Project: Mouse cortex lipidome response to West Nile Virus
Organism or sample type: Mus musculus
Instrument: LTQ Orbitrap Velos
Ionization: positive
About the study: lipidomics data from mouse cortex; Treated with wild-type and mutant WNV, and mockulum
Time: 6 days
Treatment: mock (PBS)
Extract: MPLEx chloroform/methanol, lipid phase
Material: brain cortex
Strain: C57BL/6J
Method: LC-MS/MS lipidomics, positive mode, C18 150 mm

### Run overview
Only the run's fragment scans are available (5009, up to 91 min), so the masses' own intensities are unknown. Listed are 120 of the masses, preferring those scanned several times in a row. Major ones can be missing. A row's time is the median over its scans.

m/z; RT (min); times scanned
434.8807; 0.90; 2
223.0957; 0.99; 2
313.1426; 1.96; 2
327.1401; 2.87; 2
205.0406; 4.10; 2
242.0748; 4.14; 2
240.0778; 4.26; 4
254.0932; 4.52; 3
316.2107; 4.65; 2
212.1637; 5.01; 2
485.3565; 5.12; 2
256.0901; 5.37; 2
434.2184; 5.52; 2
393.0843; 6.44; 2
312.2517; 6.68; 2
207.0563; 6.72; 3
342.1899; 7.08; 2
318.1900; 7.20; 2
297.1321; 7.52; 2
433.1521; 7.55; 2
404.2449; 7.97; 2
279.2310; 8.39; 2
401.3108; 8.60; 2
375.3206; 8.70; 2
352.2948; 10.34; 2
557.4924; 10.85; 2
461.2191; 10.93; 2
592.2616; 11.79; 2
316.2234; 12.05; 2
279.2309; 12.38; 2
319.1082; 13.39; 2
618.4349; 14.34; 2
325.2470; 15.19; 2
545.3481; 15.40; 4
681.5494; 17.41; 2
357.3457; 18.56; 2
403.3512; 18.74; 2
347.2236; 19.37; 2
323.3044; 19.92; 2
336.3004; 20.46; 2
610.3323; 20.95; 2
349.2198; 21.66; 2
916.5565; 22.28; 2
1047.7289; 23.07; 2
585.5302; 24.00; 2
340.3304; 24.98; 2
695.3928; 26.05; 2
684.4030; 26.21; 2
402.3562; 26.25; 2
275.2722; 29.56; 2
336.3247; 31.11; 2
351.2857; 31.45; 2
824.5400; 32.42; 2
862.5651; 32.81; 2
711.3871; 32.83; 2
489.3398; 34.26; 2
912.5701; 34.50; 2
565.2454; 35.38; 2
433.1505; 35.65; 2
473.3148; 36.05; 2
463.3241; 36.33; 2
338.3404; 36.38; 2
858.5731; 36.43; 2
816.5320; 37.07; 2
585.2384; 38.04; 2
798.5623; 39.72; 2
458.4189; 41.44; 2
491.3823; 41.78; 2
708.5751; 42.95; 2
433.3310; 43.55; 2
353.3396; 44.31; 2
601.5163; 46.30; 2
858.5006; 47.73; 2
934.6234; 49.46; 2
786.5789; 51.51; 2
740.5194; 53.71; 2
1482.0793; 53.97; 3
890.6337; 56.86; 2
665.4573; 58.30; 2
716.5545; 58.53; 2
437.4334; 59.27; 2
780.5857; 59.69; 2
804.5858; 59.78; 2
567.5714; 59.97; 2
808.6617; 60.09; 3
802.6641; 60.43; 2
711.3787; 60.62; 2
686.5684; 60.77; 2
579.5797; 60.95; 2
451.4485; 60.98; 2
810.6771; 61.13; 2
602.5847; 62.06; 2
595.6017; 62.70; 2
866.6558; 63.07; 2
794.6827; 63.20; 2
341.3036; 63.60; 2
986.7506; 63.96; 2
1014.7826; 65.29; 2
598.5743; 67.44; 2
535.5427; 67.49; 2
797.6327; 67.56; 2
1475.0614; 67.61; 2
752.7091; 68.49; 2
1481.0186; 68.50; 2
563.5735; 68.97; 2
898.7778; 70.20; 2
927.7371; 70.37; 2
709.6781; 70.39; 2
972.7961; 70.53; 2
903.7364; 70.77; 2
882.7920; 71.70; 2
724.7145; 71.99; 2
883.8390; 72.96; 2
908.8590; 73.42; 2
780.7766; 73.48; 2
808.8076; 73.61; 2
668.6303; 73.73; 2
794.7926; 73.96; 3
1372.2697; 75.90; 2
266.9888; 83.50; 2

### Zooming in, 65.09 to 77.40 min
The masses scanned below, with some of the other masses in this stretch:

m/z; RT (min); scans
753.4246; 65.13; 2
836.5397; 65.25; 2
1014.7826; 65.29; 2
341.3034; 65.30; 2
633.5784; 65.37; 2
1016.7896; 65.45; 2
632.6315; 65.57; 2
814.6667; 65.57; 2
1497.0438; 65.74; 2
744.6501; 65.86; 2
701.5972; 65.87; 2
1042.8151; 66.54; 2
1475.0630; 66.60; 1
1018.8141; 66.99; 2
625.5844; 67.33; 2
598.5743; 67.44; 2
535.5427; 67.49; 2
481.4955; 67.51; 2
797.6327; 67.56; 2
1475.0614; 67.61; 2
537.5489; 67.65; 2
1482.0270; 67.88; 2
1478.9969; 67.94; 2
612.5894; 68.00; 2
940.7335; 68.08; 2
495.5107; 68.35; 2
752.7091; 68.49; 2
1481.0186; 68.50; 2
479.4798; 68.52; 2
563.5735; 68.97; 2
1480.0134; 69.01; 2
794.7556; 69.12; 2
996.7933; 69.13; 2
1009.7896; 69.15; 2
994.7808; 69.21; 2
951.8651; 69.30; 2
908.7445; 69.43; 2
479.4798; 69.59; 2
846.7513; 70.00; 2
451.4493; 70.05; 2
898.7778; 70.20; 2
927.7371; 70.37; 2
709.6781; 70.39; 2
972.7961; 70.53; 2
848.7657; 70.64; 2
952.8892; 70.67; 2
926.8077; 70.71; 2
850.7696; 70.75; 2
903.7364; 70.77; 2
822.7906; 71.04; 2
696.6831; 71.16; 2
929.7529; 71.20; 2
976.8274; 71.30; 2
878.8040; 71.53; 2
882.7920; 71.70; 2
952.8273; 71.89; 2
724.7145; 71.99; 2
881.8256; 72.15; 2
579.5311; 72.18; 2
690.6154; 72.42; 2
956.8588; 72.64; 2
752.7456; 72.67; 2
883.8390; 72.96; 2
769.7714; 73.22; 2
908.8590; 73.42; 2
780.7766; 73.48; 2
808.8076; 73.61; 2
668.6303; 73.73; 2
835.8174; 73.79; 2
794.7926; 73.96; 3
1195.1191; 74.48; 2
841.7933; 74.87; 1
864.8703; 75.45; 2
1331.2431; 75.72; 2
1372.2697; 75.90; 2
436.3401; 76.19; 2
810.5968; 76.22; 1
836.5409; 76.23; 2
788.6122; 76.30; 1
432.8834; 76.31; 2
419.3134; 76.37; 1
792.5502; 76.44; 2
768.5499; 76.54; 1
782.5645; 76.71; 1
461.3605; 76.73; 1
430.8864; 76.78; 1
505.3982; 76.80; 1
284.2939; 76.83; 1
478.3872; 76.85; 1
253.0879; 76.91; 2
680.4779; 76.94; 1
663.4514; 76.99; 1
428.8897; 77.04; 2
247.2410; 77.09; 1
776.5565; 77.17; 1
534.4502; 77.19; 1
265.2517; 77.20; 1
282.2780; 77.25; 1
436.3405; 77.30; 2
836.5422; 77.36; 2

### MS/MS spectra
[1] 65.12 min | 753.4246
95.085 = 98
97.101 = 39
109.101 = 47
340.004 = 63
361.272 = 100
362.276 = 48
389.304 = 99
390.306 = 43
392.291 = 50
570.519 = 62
Small ions: 109.101 C8H13+, 97.101 C7H13+, 95.085 C7H11+. No formula scored well. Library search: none.

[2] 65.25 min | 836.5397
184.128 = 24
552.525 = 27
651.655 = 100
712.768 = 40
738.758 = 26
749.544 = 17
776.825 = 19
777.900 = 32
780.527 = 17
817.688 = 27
The ion is C46H79NO10P+. This scan alone may not settle the call.

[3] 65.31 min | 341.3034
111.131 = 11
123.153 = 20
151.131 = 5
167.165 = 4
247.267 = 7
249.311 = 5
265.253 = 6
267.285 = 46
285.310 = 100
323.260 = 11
Best ion formula, uncertain: C21H41O3+. This scan alone may not settle the call.

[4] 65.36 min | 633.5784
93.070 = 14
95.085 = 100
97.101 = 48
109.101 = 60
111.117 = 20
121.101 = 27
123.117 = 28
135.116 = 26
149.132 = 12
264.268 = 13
Best ion formula, uncertain: C41H77O4+. Confidence 0.81.
Peaks: 93.070 = C7H9+; 95.085 = C7H11+; 97.101 = C7H13+; 109.101 = C8H13+; 111.117 = C8H15+; 121.101 = C9H13+; 123.117 = C9H15+; 135.116 = C10H15+; 149.132 = C11H17+

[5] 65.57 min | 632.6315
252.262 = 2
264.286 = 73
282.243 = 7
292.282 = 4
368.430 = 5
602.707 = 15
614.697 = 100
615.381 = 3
Best ion formula, uncertain: C42H82NO2+. This scan alone may not settle the call. Much of the strong signal is not assigned to this ion.

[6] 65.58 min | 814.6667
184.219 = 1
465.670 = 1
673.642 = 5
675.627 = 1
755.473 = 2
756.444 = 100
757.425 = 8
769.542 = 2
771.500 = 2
Best ion formula, uncertain: C54H88NO4+. This scan alone may not settle the call. Much of the strong signal is not assigned to this ion.

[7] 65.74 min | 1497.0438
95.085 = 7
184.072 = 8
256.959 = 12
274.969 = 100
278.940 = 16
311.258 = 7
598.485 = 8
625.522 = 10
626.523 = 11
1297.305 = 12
Best ion formula, uncertain: C83H152NO17P2+. Confidence 0.64.
Peaks: 95.085 = C7H11+; 184.072 = C5H15NO4P+; 311.258 = C19H35O3+

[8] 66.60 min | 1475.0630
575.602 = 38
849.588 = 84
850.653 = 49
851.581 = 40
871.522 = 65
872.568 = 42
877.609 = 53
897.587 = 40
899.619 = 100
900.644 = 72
Best ion formula, uncertain: C81H154NO17P2+. Much of the strong signal is not assigned to this ion.

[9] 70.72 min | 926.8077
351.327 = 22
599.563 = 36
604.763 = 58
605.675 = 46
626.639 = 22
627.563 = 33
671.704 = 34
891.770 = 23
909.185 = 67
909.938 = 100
Best ion formula, uncertain: C59H106NO6+. The selected precursor is its M+2 isotope peak.

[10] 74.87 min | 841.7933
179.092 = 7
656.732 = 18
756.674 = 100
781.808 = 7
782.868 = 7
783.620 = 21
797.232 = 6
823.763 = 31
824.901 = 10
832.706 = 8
Best ion formula, uncertain: C54H106NaO4+. This ion alone may not settle the call.

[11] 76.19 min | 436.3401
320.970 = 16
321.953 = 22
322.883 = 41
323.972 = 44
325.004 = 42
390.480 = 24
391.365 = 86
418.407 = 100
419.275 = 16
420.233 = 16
Best ion formula, uncertain: C26H46NO4+. Much of the strong signal is not assigned to this ion.

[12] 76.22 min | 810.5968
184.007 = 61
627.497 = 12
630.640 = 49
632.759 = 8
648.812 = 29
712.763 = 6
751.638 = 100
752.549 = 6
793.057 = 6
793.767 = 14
Best ion formula, uncertain: C46H85NO8P+.

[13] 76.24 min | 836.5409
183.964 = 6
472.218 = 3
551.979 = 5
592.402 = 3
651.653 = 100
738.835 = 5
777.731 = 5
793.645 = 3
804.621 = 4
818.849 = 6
Best ion formula, uncertain: C46H79NO10P+. This scan alone may not settle the call.

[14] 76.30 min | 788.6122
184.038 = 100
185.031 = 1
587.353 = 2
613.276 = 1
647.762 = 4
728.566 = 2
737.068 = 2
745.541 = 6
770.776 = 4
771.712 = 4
A weak lead: PC 36:1, C44H86NO8P, [M+H]+. This scan alone may not settle the call. Confidence 0.67.
Peaks: 184.038 = C11H6NO2+

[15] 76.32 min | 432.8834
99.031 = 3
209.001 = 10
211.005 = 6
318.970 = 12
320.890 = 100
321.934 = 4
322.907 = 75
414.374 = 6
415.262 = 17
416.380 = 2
Likely inorganic or metal-containing ion. This scan alone may not settle the call. Confidence 0.78.

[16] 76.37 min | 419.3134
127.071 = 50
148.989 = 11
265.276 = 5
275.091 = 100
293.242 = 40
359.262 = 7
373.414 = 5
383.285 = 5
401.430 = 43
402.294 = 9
Best ion formula, uncertain: C26H43O4+. This scan alone may not settle the call. Much of the strong signal is not assigned to this ion.

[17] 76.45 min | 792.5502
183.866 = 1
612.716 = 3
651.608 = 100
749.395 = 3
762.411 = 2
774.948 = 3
Best ion formula, uncertain: C45H79NO8P+. Much of the strong signal is not assigned to this ion.

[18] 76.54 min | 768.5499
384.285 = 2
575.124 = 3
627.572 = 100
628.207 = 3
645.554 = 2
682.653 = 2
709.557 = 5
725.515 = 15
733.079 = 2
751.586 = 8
Best ion formula, uncertain: C43H79NO8P+. Confidence 0.76.
Peaks: 627.572 = C42H75O3+

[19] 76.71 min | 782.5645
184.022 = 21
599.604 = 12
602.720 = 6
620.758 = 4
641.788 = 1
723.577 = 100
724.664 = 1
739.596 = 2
Best ion formula, uncertain: C42H82NNaO8P+. This scan alone may not settle the call.

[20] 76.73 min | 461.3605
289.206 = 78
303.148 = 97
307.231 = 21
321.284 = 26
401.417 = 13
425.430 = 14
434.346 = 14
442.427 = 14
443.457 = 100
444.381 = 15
Best ion formula, uncertain: C29H49O4+. This scan alone may not settle the call. Much of the strong signal is not assigned to this ion.

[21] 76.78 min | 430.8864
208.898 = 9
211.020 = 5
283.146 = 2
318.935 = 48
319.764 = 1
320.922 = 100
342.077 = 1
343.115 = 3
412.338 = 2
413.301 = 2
Candidate ion formulas, none certain: C8H9BrNaO12S+ 0.69. If right, neutral C8H9BrO12S, [M+Na]+. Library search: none.

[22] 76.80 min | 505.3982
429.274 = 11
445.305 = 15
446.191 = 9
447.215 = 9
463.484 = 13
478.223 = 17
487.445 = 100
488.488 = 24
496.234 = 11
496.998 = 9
Best ion formula, uncertain: C30H53N2O4+. This scan alone may not settle the call. Much of the strong signal is not assigned to this ion.

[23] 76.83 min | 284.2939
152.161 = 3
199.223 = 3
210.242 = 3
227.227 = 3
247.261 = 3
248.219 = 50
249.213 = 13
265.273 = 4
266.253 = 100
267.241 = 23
Best ion formula, uncertain: C18H38NO+. Much of the strong signal is not assigned to this ion.

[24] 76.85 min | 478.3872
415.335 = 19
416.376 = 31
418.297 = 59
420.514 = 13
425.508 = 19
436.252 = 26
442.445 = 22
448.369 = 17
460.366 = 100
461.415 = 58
Best ion formula, uncertain: C29H52NO4+. This scan alone may not settle the call. Much of the strong signal is not assigned to this ion.

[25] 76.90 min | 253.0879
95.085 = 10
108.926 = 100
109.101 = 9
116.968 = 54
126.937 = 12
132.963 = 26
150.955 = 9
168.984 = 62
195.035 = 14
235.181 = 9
Small ions: 109.101 C8H13+, 95.085 C7H11+. No formula scored well. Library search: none.

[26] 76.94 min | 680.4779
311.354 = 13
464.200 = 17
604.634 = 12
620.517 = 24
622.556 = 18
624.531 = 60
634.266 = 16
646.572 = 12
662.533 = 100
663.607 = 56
Best ion formula, uncertain: C42H67NO4P+. This ion alone may not settle the call. Much of the strong signal is not assigned to this ion.

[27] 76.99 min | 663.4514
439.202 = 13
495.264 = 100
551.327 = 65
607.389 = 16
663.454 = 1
Likely Tris(2,4-di-tert-butylphenyl)phosphate, CC(C)(C)c1ccc(OP(=O)(Oc2ccc(C(C)(C)C)cc2C(C)(C)C)Oc2ccc(C(C)(C)C)cc2C(C)(C)C)c(C(C)(C)C)c1 (C42H63O4P, [M+H]+). Confidence 0.80.
Candidates for C42H63O4P [M+H]+, with the chance of each: Tris(2,4-di-tert-butylphenyl)phosphate, CC(C)(C)c1ccc(OP(=O)(Oc2ccc(C(C)(C)C)cc2C(C)(C)C)Oc2ccc(C(C)(C)C)cc2C(C)(C)C)c(C(C)(C)C)c1 80%; tris(3,5-ditert-butylphenyl) phosphate, CC(C)(C)c1cc(OP(=O)(Oc2cc(C(C)(C)C)cc(C(C)(C)C)c2)Oc2cc(C(C)(C)C)cc(C(C)(C)C)c2)cc(C(C)(C)C)c1 4%; other 16%
Peaks: 439.202 = C26H32O4P+; 495.264 = C30H40O4P+; 551.327 = C34H48O4P+; 607.389 = C38H56O4P+; 663.454 = C42H64O4P+ precursor

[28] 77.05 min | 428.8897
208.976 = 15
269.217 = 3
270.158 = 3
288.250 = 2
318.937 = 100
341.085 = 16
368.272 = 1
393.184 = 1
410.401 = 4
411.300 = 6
The ion is C9H16Cl6O4P+. This scan alone may not settle the call. Much of the strong signal is not assigned to this ion.

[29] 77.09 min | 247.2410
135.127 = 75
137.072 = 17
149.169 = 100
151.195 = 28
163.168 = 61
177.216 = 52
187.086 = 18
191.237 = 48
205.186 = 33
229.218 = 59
The ion is C18H31+. This scan alone may not settle the call. Much of the strong signal is not assigned to this ion.

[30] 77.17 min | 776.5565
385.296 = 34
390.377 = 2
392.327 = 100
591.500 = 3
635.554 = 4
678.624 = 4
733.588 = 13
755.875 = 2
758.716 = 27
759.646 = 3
Best ion formula, uncertain: C45H79NO7P+. This scan alone may not settle the call. Confidence 0.70.
Peaks: 385.296 = C25H39NO2+•; 392.327 = C21H47NO3P+

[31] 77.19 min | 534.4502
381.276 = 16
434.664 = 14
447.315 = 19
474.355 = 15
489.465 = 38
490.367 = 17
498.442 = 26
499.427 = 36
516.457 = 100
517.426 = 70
Best ion formula, uncertain: C33H60NO4+.

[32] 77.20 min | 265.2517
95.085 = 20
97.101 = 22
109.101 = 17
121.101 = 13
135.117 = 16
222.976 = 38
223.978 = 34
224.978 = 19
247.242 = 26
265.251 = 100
The ion is C18H33O+. Confidence 1.00. Class: Fatty Acyls.
Peaks: 95.085 = C7H11+; 97.101 = C7H13+; 109.101 = C8H13+; 121.101 = C9H13+; 135.117 = C10H15+; 247.242 = C18H31+; 265.251 = C18H33O+ precursor

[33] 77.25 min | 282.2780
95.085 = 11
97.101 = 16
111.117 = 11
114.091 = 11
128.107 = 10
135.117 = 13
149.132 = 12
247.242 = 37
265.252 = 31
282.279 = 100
A weak lead: FA 18:1 amide, C18H35NO, [M+H]+. Confidence 0.53.
Peaks: 95.085 = C7H11+; 97.101 = C7H13+; 111.117 = C8H15+; 114.091 = C6H12NO+; 128.107 = C7H14NO+; 135.117 = C10H15+; 149.132 = C11H17+; 247.242 = C18H31+; 265.252 = C18H33O+; 282.279 = C18H36NO+ precursor

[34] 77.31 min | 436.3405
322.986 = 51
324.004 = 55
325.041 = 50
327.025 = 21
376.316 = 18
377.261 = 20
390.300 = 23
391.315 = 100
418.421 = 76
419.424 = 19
Best ion formula, uncertain: C26H46NO4+. Much of the strong signal is not assigned to this ion.

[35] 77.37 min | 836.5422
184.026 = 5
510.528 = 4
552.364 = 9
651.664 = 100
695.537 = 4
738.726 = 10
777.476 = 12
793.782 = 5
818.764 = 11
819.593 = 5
Best ion formula, uncertain: C46H79NO10P+. This scan alone may not settle the call.

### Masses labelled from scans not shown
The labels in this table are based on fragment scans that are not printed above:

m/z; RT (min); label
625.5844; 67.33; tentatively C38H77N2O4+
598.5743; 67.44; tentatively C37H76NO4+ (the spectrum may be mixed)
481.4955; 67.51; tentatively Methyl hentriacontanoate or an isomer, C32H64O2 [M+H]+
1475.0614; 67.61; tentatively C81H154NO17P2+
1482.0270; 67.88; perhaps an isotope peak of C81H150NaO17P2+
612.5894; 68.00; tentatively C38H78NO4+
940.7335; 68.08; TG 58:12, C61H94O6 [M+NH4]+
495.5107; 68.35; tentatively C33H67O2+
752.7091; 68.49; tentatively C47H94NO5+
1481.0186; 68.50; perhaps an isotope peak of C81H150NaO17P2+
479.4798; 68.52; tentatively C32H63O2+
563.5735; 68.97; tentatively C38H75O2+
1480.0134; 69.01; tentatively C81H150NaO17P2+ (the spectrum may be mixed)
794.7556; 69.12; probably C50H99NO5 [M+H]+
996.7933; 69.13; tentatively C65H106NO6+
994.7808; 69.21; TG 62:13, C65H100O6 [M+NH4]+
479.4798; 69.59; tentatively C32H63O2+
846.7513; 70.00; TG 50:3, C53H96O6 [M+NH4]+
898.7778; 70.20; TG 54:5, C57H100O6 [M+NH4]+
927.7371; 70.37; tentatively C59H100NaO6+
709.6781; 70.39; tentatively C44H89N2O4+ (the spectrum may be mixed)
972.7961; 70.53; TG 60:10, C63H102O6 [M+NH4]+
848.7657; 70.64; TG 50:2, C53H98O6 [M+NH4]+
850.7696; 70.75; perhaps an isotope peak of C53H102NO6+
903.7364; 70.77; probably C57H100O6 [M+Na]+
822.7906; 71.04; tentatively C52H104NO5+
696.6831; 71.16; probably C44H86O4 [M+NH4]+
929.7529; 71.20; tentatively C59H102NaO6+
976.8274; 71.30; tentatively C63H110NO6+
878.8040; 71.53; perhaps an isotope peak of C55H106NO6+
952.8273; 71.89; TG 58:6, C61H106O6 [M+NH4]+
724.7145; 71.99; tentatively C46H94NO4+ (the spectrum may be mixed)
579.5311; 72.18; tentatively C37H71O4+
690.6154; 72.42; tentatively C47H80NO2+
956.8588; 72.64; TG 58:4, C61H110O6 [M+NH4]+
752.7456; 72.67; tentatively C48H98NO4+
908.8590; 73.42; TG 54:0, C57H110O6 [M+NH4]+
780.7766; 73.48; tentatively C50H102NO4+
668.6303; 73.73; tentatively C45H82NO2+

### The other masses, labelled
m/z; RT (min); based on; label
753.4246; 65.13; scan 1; unlabelled
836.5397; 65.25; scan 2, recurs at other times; probably C46H79NO10P+ (perhaps background, or a peak's tail)
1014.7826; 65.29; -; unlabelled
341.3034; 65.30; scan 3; tentatively C21H41O3+
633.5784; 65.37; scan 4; tentatively C41H77O4+
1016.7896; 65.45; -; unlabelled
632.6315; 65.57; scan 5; tentatively C42H82NO2+ (the spectrum may be mixed)
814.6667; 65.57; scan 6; tentatively C54H88NO4+ (the spectrum may be mixed)
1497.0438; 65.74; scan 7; tentatively C83H152NO17P2+
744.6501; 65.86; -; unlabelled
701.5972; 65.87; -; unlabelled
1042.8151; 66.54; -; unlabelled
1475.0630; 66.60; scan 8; tentatively C81H154NO17P2+ (the spectrum may be mixed)
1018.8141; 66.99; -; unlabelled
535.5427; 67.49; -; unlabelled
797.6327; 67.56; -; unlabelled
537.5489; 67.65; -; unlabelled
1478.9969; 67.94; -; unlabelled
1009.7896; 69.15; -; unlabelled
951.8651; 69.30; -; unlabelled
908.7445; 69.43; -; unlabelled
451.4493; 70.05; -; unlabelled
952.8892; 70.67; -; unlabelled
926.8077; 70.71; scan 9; perhaps an isotope peak of C59H106NO6+
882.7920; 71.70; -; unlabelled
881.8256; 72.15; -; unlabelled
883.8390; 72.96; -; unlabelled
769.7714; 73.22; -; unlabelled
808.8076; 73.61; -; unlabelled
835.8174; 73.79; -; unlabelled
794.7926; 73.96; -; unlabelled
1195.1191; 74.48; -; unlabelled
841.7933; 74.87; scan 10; tentatively C54H106NaO4+
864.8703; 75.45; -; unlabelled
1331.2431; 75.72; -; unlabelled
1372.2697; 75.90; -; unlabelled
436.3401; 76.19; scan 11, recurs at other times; tentatively C26H46NO4+ (the spectrum may be mixed) (perhaps background, or a peak's tail)
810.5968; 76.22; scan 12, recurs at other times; tentatively C46H85NO8P+ (perhaps background, or a peak's tail)
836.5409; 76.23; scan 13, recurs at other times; tentatively C46H79NO10P+ (perhaps background, or a peak's tail)
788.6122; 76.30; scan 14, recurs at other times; tentatively PC 36:1, C44H86NO8P [M+H]+ (perhaps background, or a peak's tail)
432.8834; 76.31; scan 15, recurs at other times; probably an inorganic or metal-containing ion (perhaps background, or a peak's tail)
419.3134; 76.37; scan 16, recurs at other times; tentatively C26H43O4+ (the spectrum may be mixed) (perhaps background, or a peak's tail)
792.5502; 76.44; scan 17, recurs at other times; tentatively C45H79NO8P+ (the spectrum may be mixed) (perhaps background, or a peak's tail)
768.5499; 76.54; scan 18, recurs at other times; tentatively C43H79NO8P+ (perhaps background, or a peak's tail)
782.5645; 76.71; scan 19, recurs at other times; tentatively C42H82NNaO8P+ (perhaps background, or a peak's tail)
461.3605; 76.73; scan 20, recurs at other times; tentatively C29H49O4+ (the spectrum may be mixed) (perhaps background, or a peak's tail)
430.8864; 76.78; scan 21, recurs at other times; unlabelled (perhaps background, or a peak's tail)
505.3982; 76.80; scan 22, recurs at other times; tentatively C30H53N2O4+ (the spectrum may be mixed) (perhaps background, or a peak's tail)
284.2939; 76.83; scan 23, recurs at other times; tentatively C18H38NO+ (the spectrum may be mixed) (perhaps background, or a peak's tail)
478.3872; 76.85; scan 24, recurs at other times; tentatively C29H52NO4+ (the spectrum may be mixed) (perhaps background, or a peak's tail)
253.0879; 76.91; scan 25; unlabelled
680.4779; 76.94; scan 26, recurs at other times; tentatively C42H67NO4P+ (the spectrum may be mixed) (perhaps background, or a peak's tail)
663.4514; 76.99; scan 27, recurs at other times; likely Tris(2,4-di-tert-butylphenyl)phosphate, C42H63O4P [M+H]+, usually a lab contaminant (perhaps background, or a peak's tail)
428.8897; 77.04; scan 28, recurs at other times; probably C9H16Cl6O4P+ (the spectrum may be mixed) (perhaps background, or a peak's tail)
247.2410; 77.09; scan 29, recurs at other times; probably C18H31+ (the spectrum may be mixed) (perhaps background, or a peak's tail)
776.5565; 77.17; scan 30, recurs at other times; tentatively C45H79NO7P+ (perhaps background, or a peak's tail)
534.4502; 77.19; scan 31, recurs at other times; tentatively C33H60NO4+ (perhaps background, or a peak's tail)
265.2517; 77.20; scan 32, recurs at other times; C18H33O+ (perhaps background, or a peak's tail)
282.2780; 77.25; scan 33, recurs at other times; tentatively FA 18:1 amide, C18H35NO [M+H]+, usually a lab contaminant (perhaps background, or a peak's tail)
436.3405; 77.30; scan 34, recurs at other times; tentatively C26H46NO4+ (the spectrum may be mixed) (perhaps background, or a peak's tail)
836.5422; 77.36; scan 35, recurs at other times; tentatively C46H79NO10P+ (perhaps background, or a peak's tail)